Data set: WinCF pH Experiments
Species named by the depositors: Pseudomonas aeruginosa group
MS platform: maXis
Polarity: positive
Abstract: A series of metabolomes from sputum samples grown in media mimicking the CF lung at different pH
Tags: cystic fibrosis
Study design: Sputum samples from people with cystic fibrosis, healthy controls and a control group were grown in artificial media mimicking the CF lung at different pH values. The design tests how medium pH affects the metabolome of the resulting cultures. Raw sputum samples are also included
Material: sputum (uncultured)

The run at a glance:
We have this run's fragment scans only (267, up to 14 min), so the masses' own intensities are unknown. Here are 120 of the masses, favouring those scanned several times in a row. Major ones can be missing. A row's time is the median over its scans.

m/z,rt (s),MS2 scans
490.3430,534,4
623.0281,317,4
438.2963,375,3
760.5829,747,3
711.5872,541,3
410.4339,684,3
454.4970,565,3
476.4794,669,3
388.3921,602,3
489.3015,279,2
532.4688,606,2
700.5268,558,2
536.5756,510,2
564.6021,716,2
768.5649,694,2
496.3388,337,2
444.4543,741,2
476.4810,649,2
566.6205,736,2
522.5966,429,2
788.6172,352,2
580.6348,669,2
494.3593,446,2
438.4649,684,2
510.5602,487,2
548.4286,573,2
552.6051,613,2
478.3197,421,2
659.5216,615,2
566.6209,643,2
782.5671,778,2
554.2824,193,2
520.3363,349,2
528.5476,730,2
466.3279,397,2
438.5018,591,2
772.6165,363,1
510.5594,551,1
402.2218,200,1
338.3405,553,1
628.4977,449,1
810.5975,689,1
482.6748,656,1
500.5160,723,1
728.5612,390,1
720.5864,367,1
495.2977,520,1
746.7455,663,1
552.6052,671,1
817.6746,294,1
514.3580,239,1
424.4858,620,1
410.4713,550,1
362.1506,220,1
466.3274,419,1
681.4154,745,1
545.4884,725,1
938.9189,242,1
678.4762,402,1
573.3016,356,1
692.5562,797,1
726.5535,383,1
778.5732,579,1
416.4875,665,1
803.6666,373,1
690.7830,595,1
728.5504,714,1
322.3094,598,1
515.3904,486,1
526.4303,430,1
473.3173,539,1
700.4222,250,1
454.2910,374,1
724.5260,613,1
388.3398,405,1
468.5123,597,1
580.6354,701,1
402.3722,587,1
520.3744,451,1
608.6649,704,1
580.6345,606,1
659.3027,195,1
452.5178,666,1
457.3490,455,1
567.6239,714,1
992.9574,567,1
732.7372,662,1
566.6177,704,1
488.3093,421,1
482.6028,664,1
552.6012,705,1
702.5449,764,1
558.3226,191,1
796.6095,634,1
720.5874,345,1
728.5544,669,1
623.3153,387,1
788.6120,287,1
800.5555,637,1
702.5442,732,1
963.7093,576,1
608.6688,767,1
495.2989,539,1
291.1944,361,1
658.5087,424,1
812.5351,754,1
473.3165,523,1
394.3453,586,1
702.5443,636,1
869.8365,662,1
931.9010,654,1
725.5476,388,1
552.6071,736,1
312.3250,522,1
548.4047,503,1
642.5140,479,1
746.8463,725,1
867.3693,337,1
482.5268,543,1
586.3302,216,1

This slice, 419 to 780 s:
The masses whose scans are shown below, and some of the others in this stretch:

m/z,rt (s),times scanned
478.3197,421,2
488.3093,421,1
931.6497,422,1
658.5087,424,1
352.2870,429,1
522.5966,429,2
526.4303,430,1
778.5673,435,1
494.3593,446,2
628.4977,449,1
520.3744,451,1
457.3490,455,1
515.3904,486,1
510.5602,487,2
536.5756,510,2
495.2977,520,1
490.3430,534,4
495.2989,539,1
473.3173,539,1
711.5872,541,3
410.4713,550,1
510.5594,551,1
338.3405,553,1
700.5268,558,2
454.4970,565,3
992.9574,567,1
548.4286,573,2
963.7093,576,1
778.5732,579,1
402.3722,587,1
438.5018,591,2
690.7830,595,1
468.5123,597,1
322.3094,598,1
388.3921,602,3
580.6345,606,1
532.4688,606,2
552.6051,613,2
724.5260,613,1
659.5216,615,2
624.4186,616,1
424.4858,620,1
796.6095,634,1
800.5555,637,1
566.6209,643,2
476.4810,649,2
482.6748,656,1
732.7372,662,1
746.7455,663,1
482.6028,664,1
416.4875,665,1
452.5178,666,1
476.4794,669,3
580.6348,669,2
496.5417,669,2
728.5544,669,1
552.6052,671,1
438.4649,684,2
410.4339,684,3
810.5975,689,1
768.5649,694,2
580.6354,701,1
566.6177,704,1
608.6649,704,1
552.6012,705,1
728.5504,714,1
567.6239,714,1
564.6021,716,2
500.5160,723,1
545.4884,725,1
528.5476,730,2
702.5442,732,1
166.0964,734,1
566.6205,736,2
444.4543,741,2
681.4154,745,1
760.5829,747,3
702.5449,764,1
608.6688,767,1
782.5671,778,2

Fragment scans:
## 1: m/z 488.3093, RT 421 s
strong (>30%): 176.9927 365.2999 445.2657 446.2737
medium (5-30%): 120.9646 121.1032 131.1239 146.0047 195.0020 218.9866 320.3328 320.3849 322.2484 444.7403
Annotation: A weak lead: LPE O-18:1, C23H48NO6P, [M+Na]+.
Fragment ions: 445.2657 = C21H43NaO6P+ loss of C2H5N; 365.2999 = C21H42NaO3+ loss of C2H6NO3P; 320.3328 = C22H42N+; 195.0020 = C3H9NaO6P+; 176.9927 = C3H7NaO5P+

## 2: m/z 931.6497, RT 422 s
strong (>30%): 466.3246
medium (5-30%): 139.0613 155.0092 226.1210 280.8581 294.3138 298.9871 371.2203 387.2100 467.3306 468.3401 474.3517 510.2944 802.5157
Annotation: Elutes with scan 1, and the two masses fit one molecule, C23H48NO6P, as [M+Na]+ there and [2M+H]+ here. That would make the ion C46H97N2O12P2+.
Fragment ions: 294.3138 = C20H40N+

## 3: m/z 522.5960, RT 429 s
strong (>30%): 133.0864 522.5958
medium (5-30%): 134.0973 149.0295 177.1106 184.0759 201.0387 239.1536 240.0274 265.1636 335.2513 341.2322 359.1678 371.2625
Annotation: Fragments with one fitting formula: 134.0973 C9H12N+, 133.0864 C6H13O3+. Commonly read as 133.0864 (polyethylene glycol unit), though other structures fit. No confident formula. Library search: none.

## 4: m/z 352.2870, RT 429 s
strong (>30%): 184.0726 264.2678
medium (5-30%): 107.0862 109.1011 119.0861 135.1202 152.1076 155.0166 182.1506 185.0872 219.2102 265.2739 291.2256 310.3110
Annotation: Fragments with one fitting formula: 152.1076 C9H14NO+, 119.0861 C9H11+, 109.1011 C8H13+, 107.0862 C8H11+. No confident formula. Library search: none.

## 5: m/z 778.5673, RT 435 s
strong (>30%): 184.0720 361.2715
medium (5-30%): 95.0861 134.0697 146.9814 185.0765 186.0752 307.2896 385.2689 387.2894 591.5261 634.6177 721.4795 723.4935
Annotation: Fragments with one fitting formula: 95.0861 C7H11+. No confident formula. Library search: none.

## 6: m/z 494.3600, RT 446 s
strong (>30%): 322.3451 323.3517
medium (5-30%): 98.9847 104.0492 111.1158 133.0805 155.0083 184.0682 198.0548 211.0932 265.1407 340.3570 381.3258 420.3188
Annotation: A weak lead: LPE O-20:1, C25H52NO6P, [M+H]+. A better scan would help confirm this.
Fragment ions: 340.3570 = C22H46NO+ loss of C3H7O5P; 322.3451 = C22H44N+ loss of C3H9O6P; 111.1158 = C8H15+; 104.0492 = C7H6N+; 98.9847 = H4O4P+

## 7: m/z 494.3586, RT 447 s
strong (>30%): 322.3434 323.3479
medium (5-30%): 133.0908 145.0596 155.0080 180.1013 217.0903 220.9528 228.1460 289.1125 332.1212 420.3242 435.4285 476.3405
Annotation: Ion formula probably C25H53NO6P+. A better scan would help confirm this.

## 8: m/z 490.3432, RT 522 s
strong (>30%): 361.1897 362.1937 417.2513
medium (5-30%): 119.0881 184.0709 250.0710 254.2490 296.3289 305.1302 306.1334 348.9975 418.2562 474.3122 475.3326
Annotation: Ion formula probably C31H44N3O2+.
Fragment ions: 474.3122 = C30H40N3O2+ loss of CH4; 417.2513 = C27H33N2O2+ loss of C4H11N; 361.1897 = C23H25N2O2+ loss of C8H19N; 254.2490 = C16H32NO+

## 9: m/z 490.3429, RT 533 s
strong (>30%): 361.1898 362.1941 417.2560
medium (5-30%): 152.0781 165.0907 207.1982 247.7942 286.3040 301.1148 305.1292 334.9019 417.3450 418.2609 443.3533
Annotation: Ion formula probably C31H44N3O2+.
Fragment ions: 417.2560 = C27H33N2O2+ loss of C4H11N; 361.1898 = C23H25N2O2+ loss of C8H19N; 305.1292 = C19H17N2O2+ loss of C12H27N; 165.0907 = C10H13O2+

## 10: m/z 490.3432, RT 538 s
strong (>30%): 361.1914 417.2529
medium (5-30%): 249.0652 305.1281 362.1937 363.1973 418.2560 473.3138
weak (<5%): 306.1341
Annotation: Ion formula probably C29H49NO3P+.
Structure candidates for C29H45O3P [M+NH4]+, most likely first: CC(C)(C)c1ccc(OP(C)(=O)Oc2ccc(C(C)(C)C)cc2C(C)(C)C)c(C(C)(C)C)c1: 24%; bis(2,4-ditert-butylphenyl) methyl phosphite, COP(Oc1ccc(C(C)(C)C)cc1C(C)(C)C)Oc1ccc(C(C)(C)C)cc1C(C)(C)C: 7%; not listed: 69%
Fragment ions: 417.2529 = C25H38O3P+ loss of C4H11N; 361.1914 = C21H30O3P+ loss of C8H19N; 305.1281 = C17H22O3P+ loss of C12H27N

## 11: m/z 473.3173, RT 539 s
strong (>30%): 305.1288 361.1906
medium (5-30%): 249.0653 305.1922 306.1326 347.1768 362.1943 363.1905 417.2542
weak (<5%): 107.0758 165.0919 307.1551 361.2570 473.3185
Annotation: Ion C29H46O3P+, likely [M+H]+ of C29H45O3P; structure open.
Structure candidates for C29H45O3P [M+H]+, most likely first: CC(C)(C)c1ccc(OP(C)(=O)Oc2ccc(C(C)(C)C)cc2C(C)(C)C)c(C(C)(C)C)c1: 25%; bis(2,4-ditert-butylphenyl) methyl phosphite, COP(Oc1ccc(C(C)(C)C)cc1C(C)(C)C)Oc1ccc(C(C)(C)C)cc1C(C)(C)C: 14%; Cc1cc(C(C)(C)C)c(OP(O)Oc2ccc(C(C)(C)C)cc2C(C)(C)C)c(C(C)(C)C)c1: 11%; not listed: 50%
Fragment ions: 473.3185 = precursor; 417.2542 = C25H38O3P+ loss of C4H8; 361.1906 = C21H30O3P+ loss of C8H16; 347.1768 = C20H28O3P+ loss of C9H18; 305.1288 = C17H22O3P+ loss of C12H24

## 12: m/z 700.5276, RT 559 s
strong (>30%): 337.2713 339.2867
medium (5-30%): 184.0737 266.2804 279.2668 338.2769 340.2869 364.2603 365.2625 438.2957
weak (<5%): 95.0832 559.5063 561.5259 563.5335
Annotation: Ion C39H75NO7P+, likely [M+H]+ of C39H74NO7P; structure open.
Fragment ions: 561.5259 = C37H69O3+ loss of C2H6NO4P; 559.5063 = C37H67O3+ loss of C2H8NO4P; 438.2957 = C21H45NO6P+; 364.2603 = C18H39NO4P+; 339.2867 = C21H39O3+; 337.2713 = C21H37O3+; 279.2668 = C19H35O+

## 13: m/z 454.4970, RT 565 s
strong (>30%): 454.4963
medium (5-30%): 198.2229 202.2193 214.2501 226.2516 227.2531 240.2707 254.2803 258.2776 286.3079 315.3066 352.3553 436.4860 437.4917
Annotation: Ion formula probably C30H64NO+.

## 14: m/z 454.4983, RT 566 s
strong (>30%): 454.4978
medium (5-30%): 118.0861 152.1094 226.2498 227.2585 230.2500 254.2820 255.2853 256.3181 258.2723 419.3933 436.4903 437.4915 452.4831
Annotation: Ion formula probably C30H64NO+. A better scan would help confirm this.

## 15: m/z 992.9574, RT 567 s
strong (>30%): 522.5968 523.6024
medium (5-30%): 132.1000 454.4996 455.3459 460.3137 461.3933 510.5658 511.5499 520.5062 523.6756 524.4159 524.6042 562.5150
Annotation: Ion formula probably C63H126NO6+. Some main peaks are unassigned, so the spectrum may be mixed.

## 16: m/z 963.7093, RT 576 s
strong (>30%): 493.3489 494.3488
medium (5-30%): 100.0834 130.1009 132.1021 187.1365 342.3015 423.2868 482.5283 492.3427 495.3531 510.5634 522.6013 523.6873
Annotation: Ion formula probably C54H100NaO12+. This ion alone may not settle the call.
Fragment ions: 495.3531 = C25H51O9+

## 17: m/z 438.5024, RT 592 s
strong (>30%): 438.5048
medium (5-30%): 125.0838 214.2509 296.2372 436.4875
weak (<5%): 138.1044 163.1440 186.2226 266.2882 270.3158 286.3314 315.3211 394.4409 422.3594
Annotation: Ion formula probably C30H64N+.

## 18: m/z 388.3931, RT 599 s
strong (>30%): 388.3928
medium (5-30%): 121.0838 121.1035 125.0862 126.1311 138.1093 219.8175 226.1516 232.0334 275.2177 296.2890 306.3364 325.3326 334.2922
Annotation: Ion formula probably C27H50N+. A better scan would help confirm this.

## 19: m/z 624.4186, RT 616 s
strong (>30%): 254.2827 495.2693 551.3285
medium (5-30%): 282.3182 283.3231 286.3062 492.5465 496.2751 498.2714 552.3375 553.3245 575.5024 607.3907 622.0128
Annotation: Precursor loses NH3 to 607.3907. Tentative formulas, best first: C45H54NO+, score 0.12. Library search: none.

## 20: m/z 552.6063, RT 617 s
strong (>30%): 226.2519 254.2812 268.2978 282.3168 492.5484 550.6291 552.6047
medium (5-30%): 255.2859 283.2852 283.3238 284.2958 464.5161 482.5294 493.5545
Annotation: No confident formula. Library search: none.

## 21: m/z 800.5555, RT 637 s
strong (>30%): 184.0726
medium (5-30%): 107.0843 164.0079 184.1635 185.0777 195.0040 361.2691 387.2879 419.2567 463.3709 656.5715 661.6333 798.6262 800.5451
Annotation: Ion formula probably C45H80NNaO7P+. This ion alone may not settle the call.
Fragment ions: 361.2691 = C21H38NaO3+; 164.0079 = C2H8NNaO4P+

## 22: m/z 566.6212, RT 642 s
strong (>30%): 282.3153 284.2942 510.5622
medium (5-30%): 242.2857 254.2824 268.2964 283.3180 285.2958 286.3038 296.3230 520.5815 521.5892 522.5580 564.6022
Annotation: Tentative formulas, best first: C38H80NO+, score 0.43. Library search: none.

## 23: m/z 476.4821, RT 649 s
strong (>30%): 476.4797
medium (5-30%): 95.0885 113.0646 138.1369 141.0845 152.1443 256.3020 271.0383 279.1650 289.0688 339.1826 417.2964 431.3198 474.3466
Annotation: Ion formula probably C30H63NNaO+. This ion alone may not settle the call.

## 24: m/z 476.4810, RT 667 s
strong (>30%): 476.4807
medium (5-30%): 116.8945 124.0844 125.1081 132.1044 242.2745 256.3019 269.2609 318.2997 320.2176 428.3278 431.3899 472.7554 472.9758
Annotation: Ion formula probably C30H63NNaO+. This ion alone may not settle the call.

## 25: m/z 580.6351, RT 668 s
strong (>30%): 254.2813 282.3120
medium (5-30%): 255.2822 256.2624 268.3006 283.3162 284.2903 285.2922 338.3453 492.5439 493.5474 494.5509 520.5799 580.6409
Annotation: Ion formula probably C39H82NO+. A better scan would help confirm this. Some main peaks are unassigned, so the spectrum may be mixed.

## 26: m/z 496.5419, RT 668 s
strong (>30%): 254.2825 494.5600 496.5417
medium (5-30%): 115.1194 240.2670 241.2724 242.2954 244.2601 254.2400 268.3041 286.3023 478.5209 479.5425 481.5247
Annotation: Ion formula probably C33H70NO+. A better scan would help confirm this.

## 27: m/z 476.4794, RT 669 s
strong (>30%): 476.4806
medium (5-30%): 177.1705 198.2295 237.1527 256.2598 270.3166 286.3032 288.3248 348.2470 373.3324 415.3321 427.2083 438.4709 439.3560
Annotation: Ion formula probably C30H63NNaO+. This ion alone may not settle the call.

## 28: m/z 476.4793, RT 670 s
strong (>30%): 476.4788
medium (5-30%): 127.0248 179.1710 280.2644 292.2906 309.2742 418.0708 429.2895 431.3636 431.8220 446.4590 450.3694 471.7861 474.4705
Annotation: Ion formula probably C30H63NNaO+. This ion alone may not settle the call.

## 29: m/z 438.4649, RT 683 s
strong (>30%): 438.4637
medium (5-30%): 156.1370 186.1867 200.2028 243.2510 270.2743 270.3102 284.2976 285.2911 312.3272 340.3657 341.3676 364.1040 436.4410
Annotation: Ion formula probably C29H60NO+. A better scan would help confirm this.

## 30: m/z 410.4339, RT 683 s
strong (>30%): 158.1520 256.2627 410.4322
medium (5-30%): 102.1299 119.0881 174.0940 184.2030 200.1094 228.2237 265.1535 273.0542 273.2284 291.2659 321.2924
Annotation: Ion formula probably C27H56NO+. A better scan would help confirm this. Some main peaks are unassigned, so the spectrum may be mixed.

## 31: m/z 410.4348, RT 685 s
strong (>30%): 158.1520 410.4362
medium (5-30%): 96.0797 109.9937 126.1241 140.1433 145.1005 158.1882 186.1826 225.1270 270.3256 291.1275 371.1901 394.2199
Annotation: Ion formula probably C27H56NO+. A better scan would help confirm this. Some main peaks are unassigned, so the spectrum may be mixed.

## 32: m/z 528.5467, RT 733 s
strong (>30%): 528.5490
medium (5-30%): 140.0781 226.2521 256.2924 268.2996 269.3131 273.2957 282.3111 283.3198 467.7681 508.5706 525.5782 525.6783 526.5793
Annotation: No confident formula. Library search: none.

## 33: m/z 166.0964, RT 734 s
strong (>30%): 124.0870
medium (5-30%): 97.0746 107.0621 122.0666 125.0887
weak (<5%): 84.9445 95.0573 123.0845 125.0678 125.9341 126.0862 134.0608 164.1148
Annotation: Ion formula probably C8H12N3O+. A better scan would help confirm this.
Fragment ions: 124.0870 = C6H10N3+ loss of C2H2O

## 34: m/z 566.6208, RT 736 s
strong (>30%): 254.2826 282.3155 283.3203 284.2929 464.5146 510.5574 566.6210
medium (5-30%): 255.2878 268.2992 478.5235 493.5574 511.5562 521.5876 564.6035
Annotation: Precursor loses C4H8 to 510.5574. Tentative formulas, best first: C38H80NO+, score 0.40. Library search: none.

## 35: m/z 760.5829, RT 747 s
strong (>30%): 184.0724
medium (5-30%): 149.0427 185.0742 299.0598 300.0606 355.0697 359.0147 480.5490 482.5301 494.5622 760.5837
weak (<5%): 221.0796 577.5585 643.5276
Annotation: PC 34:1, C42H82NO8P, [M+H]+; phosphatidylcholine by its class-specific fragments.
Fragment ions: 760.5837 = precursor; 643.5276 = C41H71O5+; 494.5622 = C34H72N+; 482.5301 = C32H68NO+; 480.5490 = C33H70N+; 221.0796 = C12H13O4+

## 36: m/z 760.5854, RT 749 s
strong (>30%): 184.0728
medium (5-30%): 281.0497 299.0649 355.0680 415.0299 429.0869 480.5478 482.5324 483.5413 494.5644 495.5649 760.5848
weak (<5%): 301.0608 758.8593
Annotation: Ion C42H83NO8P+, likely [M+H]+ of C42H82NO8P; structure open.
Fragment ions: 760.5848 = precursor; 494.5644 = C34H72N+; 480.5478 = C33H70N+

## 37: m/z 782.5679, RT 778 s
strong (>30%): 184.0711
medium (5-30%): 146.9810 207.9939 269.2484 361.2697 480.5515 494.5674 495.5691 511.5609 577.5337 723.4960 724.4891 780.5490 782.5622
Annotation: Ion formula probably C44H81NO8P+.

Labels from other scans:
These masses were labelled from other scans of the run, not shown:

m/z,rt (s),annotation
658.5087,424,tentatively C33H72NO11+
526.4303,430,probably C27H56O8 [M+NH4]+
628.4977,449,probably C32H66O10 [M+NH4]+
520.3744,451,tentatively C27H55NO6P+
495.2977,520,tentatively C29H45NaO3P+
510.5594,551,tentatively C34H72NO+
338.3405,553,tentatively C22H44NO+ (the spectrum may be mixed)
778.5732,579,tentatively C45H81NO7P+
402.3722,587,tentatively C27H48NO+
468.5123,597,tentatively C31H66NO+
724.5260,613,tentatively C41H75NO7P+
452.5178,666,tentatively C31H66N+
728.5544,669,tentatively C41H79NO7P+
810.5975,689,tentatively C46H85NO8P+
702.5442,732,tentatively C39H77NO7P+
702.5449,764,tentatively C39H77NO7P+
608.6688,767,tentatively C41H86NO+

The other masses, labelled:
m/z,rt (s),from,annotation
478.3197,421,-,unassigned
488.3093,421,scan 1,"tentatively LPE O-18:1, C23H48NO6P [M+Na]+"
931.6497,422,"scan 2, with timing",probably [2M+H]+ of the molecule that gives 488.3093 (tentatively LPE O-18:1)
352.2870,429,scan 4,unassigned
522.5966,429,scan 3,unassigned
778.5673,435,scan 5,unassigned
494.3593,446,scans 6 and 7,"tentatively LPE O-20:1, C25H52NO6P [M+H]+"
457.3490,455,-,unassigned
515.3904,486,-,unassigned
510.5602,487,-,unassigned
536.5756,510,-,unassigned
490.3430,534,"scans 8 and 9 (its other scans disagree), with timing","tentatively C31H44N3O2+, though it may just be [M+NH4]+ of the molecule that gives 473.3173 (C29H45O3P)"
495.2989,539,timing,probably [M+Na]+ of the molecule that gives 473.3173 (C29H45O3P)
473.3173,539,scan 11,probably C29H45O3P [M+H]+
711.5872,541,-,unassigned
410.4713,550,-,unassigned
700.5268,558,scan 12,probably C39H74NO7P [M+H]+
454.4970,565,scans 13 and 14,tentatively C30H64NO+
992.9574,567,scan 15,tentatively C63H126NO6+ (the spectrum may be mixed)
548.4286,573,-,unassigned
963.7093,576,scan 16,tentatively C54H100NaO12+
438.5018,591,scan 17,tentatively C30H64N+
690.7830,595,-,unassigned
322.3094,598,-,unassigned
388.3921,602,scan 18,tentatively C27H50N+
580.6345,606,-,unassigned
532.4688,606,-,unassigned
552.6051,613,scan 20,unassigned
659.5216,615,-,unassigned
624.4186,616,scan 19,unassigned
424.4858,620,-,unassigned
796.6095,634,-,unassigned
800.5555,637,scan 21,tentatively C45H80NNaO7P+
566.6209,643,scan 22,unassigned
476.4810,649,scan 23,tentatively C30H63NNaO+
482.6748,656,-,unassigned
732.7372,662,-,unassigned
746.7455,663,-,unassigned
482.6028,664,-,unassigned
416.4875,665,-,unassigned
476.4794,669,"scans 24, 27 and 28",tentatively C30H63NNaO+
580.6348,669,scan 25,tentatively C39H82NO+ (the spectrum may be mixed)
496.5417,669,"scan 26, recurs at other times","tentatively C33H70NO+ (perhaps background, or a peak's tail)"
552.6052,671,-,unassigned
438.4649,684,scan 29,tentatively C29H60NO+
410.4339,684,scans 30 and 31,tentatively C27H56NO+ (the spectrum may be mixed)
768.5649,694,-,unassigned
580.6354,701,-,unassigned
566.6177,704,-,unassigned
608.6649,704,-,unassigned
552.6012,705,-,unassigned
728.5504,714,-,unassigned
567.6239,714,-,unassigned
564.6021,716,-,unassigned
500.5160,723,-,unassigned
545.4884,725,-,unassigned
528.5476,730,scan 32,unassigned
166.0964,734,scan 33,tentatively C8H12N3O+
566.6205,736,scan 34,unassigned
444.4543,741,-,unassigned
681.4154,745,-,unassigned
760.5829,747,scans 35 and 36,"PC 34:1, C42H82NO8P [M+H]+"
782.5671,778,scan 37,tentatively C44H81NO8P+

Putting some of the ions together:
- At 421 s, 2 masses probably come from one molecule, tentatively LPE O-18:1 (C23H48NO6P): 488.3093 [M+Na]+ and 931.6497 [2M+H]+.
- At 539 s, 2 masses probably come from one molecule, C29H45O3P: 473.3173 [M+H]+ and 495.2989 [M+Na]+.